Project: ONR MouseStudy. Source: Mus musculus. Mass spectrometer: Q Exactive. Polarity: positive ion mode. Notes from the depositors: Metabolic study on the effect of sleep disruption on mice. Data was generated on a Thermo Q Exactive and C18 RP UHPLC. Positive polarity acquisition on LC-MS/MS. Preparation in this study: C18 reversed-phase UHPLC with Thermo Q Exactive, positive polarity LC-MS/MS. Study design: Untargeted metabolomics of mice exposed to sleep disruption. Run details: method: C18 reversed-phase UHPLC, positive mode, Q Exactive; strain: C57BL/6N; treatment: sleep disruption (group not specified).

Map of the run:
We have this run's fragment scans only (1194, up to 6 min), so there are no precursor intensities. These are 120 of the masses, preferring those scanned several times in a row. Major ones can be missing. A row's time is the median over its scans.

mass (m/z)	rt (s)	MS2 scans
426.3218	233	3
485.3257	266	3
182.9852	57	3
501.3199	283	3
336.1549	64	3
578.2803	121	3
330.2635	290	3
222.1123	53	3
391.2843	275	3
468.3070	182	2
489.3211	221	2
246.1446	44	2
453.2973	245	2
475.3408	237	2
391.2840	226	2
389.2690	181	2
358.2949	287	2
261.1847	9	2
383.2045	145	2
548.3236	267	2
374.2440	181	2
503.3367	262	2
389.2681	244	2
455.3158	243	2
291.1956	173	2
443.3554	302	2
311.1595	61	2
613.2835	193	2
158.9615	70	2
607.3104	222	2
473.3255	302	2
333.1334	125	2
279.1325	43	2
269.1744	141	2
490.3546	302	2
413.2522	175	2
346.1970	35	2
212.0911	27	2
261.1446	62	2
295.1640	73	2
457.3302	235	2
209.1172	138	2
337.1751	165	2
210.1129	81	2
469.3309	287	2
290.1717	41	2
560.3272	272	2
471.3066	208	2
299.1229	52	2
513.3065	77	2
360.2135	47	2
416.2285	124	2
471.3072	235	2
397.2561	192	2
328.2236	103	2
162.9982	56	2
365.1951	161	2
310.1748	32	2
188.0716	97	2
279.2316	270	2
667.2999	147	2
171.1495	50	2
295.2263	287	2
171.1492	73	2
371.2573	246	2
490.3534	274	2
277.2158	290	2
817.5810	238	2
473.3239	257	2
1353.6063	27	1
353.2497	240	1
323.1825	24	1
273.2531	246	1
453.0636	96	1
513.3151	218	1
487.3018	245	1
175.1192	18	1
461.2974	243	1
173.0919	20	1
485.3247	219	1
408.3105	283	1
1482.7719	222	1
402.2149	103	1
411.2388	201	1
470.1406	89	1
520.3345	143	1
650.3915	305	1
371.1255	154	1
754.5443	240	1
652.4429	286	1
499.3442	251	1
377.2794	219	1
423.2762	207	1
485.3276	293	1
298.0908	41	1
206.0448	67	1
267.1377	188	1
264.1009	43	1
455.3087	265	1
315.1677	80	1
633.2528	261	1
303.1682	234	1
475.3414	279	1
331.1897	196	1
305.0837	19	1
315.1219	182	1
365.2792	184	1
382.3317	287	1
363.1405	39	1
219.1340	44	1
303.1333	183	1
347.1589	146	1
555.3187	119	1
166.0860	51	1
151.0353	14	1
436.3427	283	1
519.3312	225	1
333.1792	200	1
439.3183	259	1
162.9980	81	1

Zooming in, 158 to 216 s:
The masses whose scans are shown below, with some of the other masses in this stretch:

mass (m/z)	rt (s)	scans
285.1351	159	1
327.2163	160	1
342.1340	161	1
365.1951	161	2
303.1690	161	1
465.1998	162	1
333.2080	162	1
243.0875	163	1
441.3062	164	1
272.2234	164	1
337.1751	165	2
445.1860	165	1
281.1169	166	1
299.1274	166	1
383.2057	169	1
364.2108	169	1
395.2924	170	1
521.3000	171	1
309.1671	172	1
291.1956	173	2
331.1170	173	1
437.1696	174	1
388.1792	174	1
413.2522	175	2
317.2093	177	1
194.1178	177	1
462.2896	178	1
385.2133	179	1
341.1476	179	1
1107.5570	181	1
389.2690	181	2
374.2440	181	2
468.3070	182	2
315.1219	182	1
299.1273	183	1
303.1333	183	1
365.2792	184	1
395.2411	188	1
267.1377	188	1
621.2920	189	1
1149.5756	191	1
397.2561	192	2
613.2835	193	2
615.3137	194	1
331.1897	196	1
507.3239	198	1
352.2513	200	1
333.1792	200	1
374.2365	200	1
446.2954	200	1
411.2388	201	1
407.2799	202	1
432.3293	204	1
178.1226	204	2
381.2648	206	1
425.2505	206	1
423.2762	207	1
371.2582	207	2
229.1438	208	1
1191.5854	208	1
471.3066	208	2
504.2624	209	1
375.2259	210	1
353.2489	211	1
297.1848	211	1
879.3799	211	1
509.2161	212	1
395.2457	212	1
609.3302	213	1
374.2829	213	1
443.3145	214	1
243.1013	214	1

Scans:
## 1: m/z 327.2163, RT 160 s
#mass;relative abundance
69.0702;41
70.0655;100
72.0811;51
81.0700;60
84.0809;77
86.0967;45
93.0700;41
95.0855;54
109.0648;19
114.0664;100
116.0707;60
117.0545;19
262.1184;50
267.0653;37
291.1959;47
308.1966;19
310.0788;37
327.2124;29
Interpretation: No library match. Formula: undetermined. Precursor loses 2 H2O to 291.1959. Low-mass fragments fit 116.0707 C5H10NO2+, 95.0855 C7H11+, 84.0809 C5H10N+, 81.0700 C6H9+, 70.0655 C4H8N+. Often a marker: 84.0809 (lysine or pipecolate immonium), 70.0655 (proline immonium); isomers are possible.

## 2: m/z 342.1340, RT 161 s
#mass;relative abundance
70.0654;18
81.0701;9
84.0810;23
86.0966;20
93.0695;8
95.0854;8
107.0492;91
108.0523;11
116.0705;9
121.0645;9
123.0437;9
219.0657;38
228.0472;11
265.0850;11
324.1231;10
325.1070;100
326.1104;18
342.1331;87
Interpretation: The ion is C19H20NO5+. Estimated probability 0.93.

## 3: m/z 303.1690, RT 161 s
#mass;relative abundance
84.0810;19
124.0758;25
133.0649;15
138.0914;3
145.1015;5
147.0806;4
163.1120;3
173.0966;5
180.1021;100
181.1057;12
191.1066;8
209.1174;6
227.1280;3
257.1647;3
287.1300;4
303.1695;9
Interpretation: Tentative composition C17H23N2O3+. Estimated probability 0.53.

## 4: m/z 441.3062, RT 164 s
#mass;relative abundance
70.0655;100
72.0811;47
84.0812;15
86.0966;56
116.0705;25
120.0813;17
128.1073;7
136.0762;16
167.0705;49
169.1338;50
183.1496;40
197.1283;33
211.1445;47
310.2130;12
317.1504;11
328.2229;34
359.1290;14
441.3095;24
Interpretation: Likely formula C22H40N4O5 ([M+H]+, ion C22H41N4O5+). Estimated probability 0.91.

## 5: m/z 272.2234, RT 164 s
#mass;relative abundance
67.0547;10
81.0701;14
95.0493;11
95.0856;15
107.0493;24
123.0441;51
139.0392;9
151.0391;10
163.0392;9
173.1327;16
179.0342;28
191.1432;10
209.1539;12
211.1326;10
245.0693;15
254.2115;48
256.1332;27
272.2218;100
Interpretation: Tentative composition C15H30NO3+. Estimated probability 0.78.

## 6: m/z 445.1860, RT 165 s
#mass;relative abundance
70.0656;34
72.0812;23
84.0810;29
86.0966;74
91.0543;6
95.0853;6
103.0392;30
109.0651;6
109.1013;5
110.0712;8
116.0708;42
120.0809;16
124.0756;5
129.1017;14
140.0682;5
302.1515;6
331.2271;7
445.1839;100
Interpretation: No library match. Formula candidates: C25H25N4O4+, score 0.09. Low-mass fragments fit 116.0708 C5H10NO2+, 103.0392 C4H7O3+, 86.0966 C5H12N+, 84.0810 C5H10N+, 70.0656 C4H8N+. Often a marker: 86.0966 (leucine or isoleucine immonium), 84.0810 (lysine or pipecolate immonium), 70.0656 (proline immonium); isomers are possible.

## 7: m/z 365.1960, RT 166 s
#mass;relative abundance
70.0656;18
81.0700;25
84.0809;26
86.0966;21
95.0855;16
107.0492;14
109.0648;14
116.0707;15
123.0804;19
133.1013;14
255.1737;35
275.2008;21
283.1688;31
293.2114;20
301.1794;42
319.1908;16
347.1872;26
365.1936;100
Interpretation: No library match. Formula candidates: C21H25N4O2+, score 0.23. Precursor loses H2O to 347.1872, CH2O2 to 319.1908, CH2O2 + H2O to 301.1794. Low-mass fragments fit 95.0855 C7H11+, 86.0966 C5H12N+, 84.0809 C5H10N+, 81.0700 C6H9+, 70.0656 C4H8N+. Often a marker: 86.0966 (leucine or isoleucine immonium), 84.0809 (lysine or pipecolate immonium), 70.0656 (proline immonium); isomers are possible.

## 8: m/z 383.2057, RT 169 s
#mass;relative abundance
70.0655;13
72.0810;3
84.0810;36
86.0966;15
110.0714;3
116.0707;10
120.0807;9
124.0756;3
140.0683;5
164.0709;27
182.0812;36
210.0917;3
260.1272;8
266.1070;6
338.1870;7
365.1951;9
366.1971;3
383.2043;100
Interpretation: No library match. Formula candidates: C14H32N4O6P+, score 0.17. Precursor loses H2O to 365.1951. Low-mass fragments fit 120.0807 C8H10N+, 116.0707 C5H10NO2+, 86.0966 C5H12N+, 84.0810 C5H10N+, 70.0655 C4H8N+. Often a marker: 120.0807 (phenylalanine immonium), 86.0966 (leucine or isoleucine immonium), 84.0810 (lysine or pipecolate immonium); isomers are possible.

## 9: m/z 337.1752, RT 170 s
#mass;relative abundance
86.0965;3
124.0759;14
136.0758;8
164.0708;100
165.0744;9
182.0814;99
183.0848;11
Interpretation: Tentative composition C17H25N2O5+. Another ion of the same compound would help confirm this. Estimated probability 0.65.

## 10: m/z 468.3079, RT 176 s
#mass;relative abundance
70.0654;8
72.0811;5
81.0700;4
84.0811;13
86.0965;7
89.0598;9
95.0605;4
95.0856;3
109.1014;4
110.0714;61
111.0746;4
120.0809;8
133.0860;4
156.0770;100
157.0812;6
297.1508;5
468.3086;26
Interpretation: Tentative composition C24H42N3O6+. A better scan would help confirm this. Estimated probability 0.74.

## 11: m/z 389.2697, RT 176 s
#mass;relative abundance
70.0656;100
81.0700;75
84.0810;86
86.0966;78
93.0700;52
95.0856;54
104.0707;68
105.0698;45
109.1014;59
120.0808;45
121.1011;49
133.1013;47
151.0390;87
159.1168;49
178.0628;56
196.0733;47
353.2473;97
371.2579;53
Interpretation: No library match. Formula: undetermined. Precursor loses H2O to 371.2579, 2 H2O to 353.2473. Low-mass fragments fit 104.0707 C4H10NO2+, 86.0966 C5H12N+, 84.0810 C5H10N+, 81.0700 C6H9+, 70.0656 C4H8N+. Often a marker: 86.0966 (leucine or isoleucine immonium), 84.0810 (lysine or pipecolate immonium), 70.0656 (proline immonium); isomers are possible.

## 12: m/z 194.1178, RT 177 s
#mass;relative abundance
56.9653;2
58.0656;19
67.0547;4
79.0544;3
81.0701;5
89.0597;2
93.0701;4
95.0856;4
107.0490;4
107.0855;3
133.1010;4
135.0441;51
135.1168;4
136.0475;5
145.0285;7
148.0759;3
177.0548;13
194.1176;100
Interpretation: Tentative composition C11H16NO2+. Estimated probability 0.79.
Chance of each structure for C11H16NO2 [M]+: (4-carboxyphenyl)methyl-trimethylazanium, C[N+](C)(C)Cc1ccc(C(=O)O)cc1 (16%); none of these (84%)

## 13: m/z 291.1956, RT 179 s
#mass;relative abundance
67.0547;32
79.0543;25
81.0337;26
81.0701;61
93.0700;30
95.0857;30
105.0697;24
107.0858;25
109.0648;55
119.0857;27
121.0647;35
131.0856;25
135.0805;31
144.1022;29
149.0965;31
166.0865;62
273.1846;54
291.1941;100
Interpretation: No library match. Formula: undetermined. Precursor loses H2O to 273.1846. Low-mass fragments fit 149.0965 C10H13O+, 95.0857 C7H11+, 93.0700 C7H9+, 81.0701 C6H9+, 67.0547 C5H7+.

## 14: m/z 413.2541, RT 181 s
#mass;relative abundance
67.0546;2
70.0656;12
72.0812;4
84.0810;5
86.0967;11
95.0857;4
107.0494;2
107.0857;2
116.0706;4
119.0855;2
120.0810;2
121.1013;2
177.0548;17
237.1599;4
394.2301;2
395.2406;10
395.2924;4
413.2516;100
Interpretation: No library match. Formula candidates: C23H33N4O3+, score 0.26. Low-mass fragments fit 116.0706 C5H10NO2+, 95.0857 C7H11+, 86.0967 C5H12N+, 84.0810 C5H10N+, 70.0656 C4H8N+. Often a marker: 86.0967 (leucine or isoleucine immonium), 84.0810 (lysine or pipecolate immonium), 70.0656 (proline immonium); isomers are possible.

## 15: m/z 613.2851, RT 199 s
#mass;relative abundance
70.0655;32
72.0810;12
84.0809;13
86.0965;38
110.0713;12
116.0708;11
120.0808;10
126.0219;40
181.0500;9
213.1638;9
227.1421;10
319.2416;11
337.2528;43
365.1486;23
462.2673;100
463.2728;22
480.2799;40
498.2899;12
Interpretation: Tentatively 3-Sulfocholyltaurine, CC(CCC(=O)NCCS(=O)(=O)O)C1CCC2C3C(O)CC4CC(OS(=O)(=O)O)CCC4(C)C3CC(O)C12C or a related isomer (C26H45NO10S2, [M+NH4]+). Estimated probability 0.52. Likely class: Steroids and steroid derivatives.
Chance of each structure for C26H45NO10S2 [M+NH4]+: 3-Sulfocholyltaurine, CC(CCC(=O)NCCS(=O)(=O)O)C1CCC2C3C(O)CC4CC(OS(=O)(=O)O)CCC4(C)C3CC(O)C12C (39%); CC(CCC(=O)NCCS(=O)(=O)O)C1CCC2C3C(OS(=O)(=O)O)CC4CC(O)CCC4(C)C3CC(O)C12C (4%); none of these (57%)

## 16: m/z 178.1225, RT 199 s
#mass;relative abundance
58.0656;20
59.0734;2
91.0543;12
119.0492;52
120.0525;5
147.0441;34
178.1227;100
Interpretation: Likely formula C11H16NO ([M]+, ion C11H16NO+). Estimated probability 0.73.
Chance of each structure for C11H16NO [M]+: (2-formylphenyl)methyl-trimethylazanium, C[N+](C)(C)Cc1ccccc1C=O (31%); trimethyl(phenacyl)azanium, C[N+](C)(C)CC(=O)c1ccccc1 (18%); (3-formylphenyl)methyl-trimethylazanium, C[N+](C)(C)Cc1cccc(C=O)c1 (11%); none of these (40%)

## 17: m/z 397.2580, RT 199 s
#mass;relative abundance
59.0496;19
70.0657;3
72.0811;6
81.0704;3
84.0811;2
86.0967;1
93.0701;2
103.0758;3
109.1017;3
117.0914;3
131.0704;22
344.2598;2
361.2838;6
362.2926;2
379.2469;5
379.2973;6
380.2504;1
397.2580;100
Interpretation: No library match. Formula: undetermined. Precursor loses H2O to 379.2469. Low-mass fragments fit 117.0914 C6H13O2+, 103.0758 C5H11O2+, 81.0704 C6H9+, 72.0811 C4H10N+, 59.0496 C3H7O+.

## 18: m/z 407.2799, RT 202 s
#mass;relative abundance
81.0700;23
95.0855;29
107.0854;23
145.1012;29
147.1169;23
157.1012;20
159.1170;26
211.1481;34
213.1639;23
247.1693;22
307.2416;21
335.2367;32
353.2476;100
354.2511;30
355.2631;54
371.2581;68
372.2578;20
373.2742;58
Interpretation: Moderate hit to 3-alpha-7-beta-12-keto, C(CC(=O)O)C(C)C1CCC2C3C(O)CC4CC(O)CCC4(C)C3CC(=O)C12C; C24H38O5 as [M+H]+. The formula is firmer than the structure. Class: Lipids and lipid-like molecules / Steroids and steroid derivatives.

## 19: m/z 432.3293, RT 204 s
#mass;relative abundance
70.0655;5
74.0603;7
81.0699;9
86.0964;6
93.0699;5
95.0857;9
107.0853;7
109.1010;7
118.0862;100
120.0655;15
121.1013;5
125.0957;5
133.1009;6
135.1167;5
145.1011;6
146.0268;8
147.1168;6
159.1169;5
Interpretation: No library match. Formula candidates: C23H46NO6+, score 0.33. Low-mass fragments fit 120.0655 C4H10NO3+, 118.0862 C5H12NO2+, 95.0857 C7H11+, 81.0699 C6H9+, 74.0603 C3H8NO+.

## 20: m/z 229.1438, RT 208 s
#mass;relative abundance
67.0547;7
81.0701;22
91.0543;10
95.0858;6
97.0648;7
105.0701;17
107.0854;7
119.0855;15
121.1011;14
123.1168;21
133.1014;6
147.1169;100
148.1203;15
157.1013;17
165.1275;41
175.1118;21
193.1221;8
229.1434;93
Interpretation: Likely the lipid FA 12:2;O2 (C12H20O4, [M+H]+). Estimated probability 0.77.

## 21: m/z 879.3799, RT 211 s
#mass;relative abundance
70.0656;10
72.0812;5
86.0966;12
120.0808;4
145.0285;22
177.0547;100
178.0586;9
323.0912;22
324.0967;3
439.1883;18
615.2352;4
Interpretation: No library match. Formula: undetermined. Low-mass fragments fit 86.0966 C5H12N+, 72.0812 C4H10N+, 70.0656 C4H8N+.

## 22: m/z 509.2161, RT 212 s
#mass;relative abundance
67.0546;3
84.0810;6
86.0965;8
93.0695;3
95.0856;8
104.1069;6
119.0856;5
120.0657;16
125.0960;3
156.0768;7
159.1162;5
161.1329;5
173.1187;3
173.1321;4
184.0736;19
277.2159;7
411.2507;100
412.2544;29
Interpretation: Likely formula C24H38O8S ([M+Na]+, ion C24H38NaO8S+). Estimated probability 0.90. Likely class: Steroids and steroid derivatives. A better scan would help confirm this.
Chance of each structure for C24H38O8S [M+Na]+: CC(CCC(=O)O)C1CCC2C3C(O)CC4CC(OS(=O)(=O)O)CCC4(C)C3CC(=O)C12C (in silico) (12%); CC(CCC(=O)O)C1CCC2C3C(OS(=O)(=O)O)CC4CC(=O)CCC4(C)C3CC(O)C12C (11%); CC(CCC(=O)O)C1CCC2C3C(=O)CC4CC(O)CCC4(C)C3CC(OS(=O)(=O)O)C12C (in silico) (3%); none of these (74%)

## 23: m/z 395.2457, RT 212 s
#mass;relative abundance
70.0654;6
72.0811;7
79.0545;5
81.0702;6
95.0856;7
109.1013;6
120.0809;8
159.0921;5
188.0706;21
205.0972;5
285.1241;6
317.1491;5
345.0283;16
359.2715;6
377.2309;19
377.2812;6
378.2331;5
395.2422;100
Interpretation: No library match. Formula: undetermined. Low-mass fragments fit 120.0809 C8H10N+, 109.1013 C8H13+, 95.0856 C7H11+, 72.0811 C4H10N+, 70.0654 C4H8N+. Often a marker: 120.0809 (phenylalanine immonium), 70.0654 (proline immonium); isomers are possible.

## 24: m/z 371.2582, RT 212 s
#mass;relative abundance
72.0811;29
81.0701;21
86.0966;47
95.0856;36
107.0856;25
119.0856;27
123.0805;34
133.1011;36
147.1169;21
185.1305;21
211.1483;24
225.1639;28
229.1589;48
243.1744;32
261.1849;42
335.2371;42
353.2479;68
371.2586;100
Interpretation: Comes out with scan 18, and together they fit one molecule, C24H38O5, as [M+H]+ there and [M+H-2H2O]+ here. Without that clue: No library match. Formula: undetermined. Precursor loses H2O to 353.2479, 2 H2O to 335.2371. Low-mass fragments fit 133.1011 C10H13+, 119.0856 C9H11+, 95.0856 C7H11+, 86.0966 C5H12N+, 72.0811 C4H10N+. Often a marker: 86.0966 (leucine or isoleucine immonium); isomers are possible.

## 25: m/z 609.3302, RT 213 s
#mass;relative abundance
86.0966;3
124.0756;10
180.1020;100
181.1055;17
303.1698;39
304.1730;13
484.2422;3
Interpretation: Likely formula C33H44N4O7 ([M+H]+, ion C33H45N4O7+). Estimated probability 0.87.

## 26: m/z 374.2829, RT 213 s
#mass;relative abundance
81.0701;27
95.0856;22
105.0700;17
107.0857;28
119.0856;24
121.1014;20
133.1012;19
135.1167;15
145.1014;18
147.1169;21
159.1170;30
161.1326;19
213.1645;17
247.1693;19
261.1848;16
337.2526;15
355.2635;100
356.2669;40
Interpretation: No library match. Formula: undetermined. Low-mass fragments fit 159.1170 C12H15+, 119.0856 C9H11+, 107.0857 C8H11+, 95.0856 C7H11+, 81.0701 C6H9+.

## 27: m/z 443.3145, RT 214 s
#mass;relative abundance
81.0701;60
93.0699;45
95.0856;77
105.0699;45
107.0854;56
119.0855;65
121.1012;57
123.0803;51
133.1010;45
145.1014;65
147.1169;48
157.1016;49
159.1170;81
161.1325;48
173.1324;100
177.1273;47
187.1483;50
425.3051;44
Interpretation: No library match. Formula: undetermined. Precursor loses H2O to 425.3051. Low-mass fragments fit 173.1324 C13H17+, 159.1170 C12H15+, 145.1014 C11H13+, 119.0855 C9H11+, 95.0856 C7H11+.

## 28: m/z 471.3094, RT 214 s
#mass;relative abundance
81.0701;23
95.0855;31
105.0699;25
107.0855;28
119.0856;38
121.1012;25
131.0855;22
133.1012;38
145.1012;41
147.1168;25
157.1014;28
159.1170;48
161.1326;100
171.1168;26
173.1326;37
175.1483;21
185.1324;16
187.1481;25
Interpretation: Likely formula C29H42O5 ([M+H]+, ion C29H43O5+). Estimated probability 0.86.

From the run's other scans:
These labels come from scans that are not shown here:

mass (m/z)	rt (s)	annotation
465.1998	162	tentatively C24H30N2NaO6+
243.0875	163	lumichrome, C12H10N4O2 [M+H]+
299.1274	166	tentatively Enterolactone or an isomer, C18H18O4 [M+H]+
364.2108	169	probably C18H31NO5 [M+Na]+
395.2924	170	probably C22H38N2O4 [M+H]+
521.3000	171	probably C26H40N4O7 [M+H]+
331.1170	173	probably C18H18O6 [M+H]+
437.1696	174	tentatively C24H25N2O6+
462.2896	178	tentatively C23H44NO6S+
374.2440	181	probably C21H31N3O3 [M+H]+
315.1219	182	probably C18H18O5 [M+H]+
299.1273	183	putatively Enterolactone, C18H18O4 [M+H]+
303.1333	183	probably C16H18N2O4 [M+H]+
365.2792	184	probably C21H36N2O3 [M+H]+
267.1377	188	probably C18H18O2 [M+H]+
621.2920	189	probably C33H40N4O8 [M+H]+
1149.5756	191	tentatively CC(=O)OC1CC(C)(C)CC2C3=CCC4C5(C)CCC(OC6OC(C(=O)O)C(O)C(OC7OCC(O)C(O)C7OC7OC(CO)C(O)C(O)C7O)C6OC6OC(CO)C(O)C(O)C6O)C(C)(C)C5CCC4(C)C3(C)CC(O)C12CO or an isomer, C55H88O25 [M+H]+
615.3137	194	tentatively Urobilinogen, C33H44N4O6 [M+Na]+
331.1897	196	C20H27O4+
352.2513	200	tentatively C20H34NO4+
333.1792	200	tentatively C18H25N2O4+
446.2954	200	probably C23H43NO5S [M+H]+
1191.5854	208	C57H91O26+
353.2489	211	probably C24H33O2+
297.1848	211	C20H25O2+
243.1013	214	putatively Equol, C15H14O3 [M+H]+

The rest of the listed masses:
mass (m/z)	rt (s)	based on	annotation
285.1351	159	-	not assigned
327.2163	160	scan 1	not assigned
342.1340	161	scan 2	C19H20NO5+
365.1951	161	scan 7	not assigned
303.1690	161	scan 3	tentatively C17H23N2O3+
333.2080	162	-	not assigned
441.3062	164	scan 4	probably C22H40N4O5 [M+H]+
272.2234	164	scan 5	tentatively C15H30NO3+
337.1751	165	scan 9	tentatively C17H25N2O5+
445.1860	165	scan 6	not assigned
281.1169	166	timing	probably [M+H-H2O]+ of the molecule that gives 299.1274 (tentatively Enterolactone or an isomer)
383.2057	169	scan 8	not assigned
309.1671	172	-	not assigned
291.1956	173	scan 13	not assigned
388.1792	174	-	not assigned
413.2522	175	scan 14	not assigned
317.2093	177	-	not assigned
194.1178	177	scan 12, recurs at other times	tentatively C11H16NO2+ (perhaps background, or a peak's tail)
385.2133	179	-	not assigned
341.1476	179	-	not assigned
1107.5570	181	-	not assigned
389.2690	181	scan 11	not assigned
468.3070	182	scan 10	tentatively C24H42N3O6+
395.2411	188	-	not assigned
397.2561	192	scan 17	not assigned
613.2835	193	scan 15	tentatively 3-Sulfocholyltaurine or an isomer, C26H45NO10S2 [M+NH4]+
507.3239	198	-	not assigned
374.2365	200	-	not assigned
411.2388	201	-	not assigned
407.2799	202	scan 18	tentatively 3-alpha-7-beta-12-keto or an isomer, C24H38O5 [M+H]+
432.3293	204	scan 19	not assigned
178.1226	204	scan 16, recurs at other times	probably C11H16NO [M]+ (perhaps background, or a peak's tail)
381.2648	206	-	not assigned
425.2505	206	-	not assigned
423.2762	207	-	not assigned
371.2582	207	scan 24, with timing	probably [M+H-2H2O]+ of the molecule that gives 407.2799 (tentatively 3-alpha-7-beta-12-keto or an isomer)
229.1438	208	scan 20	likely FA 12:2;O2, C12H20O4 [M+H]+
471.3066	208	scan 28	probably C29H42O5 [M+H]+
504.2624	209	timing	probably [M+NH4]+ of the molecule that gives 509.2161 (C24H38O8S)
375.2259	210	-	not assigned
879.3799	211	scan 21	not assigned
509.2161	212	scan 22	probably C24H38O8S [M+Na]+
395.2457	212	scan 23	not assigned
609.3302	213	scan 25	probably C33H44N4O7 [M+H]+
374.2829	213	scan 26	not assigned
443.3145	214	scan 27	not assigned

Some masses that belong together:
- At 166 s, 2 masses probably come from one molecule, tentatively Enterolactone or an isomer (C18H18O4): 299.1274 [M+H]+ and 281.1169 [M+H-H2O]+.
- At 202 s, 2 masses probably come from one molecule, tentatively 3-alpha-7-beta-12-keto or an isomer (C24H38O5): 407.2799 [M+H]+ and 371.2582 [M+H-2H2O]+.
- At 212 s, 2 masses probably come from one molecule, C24H38O8S: 509.2161 [M+Na]+ and 504.2624 [M+NH4]+.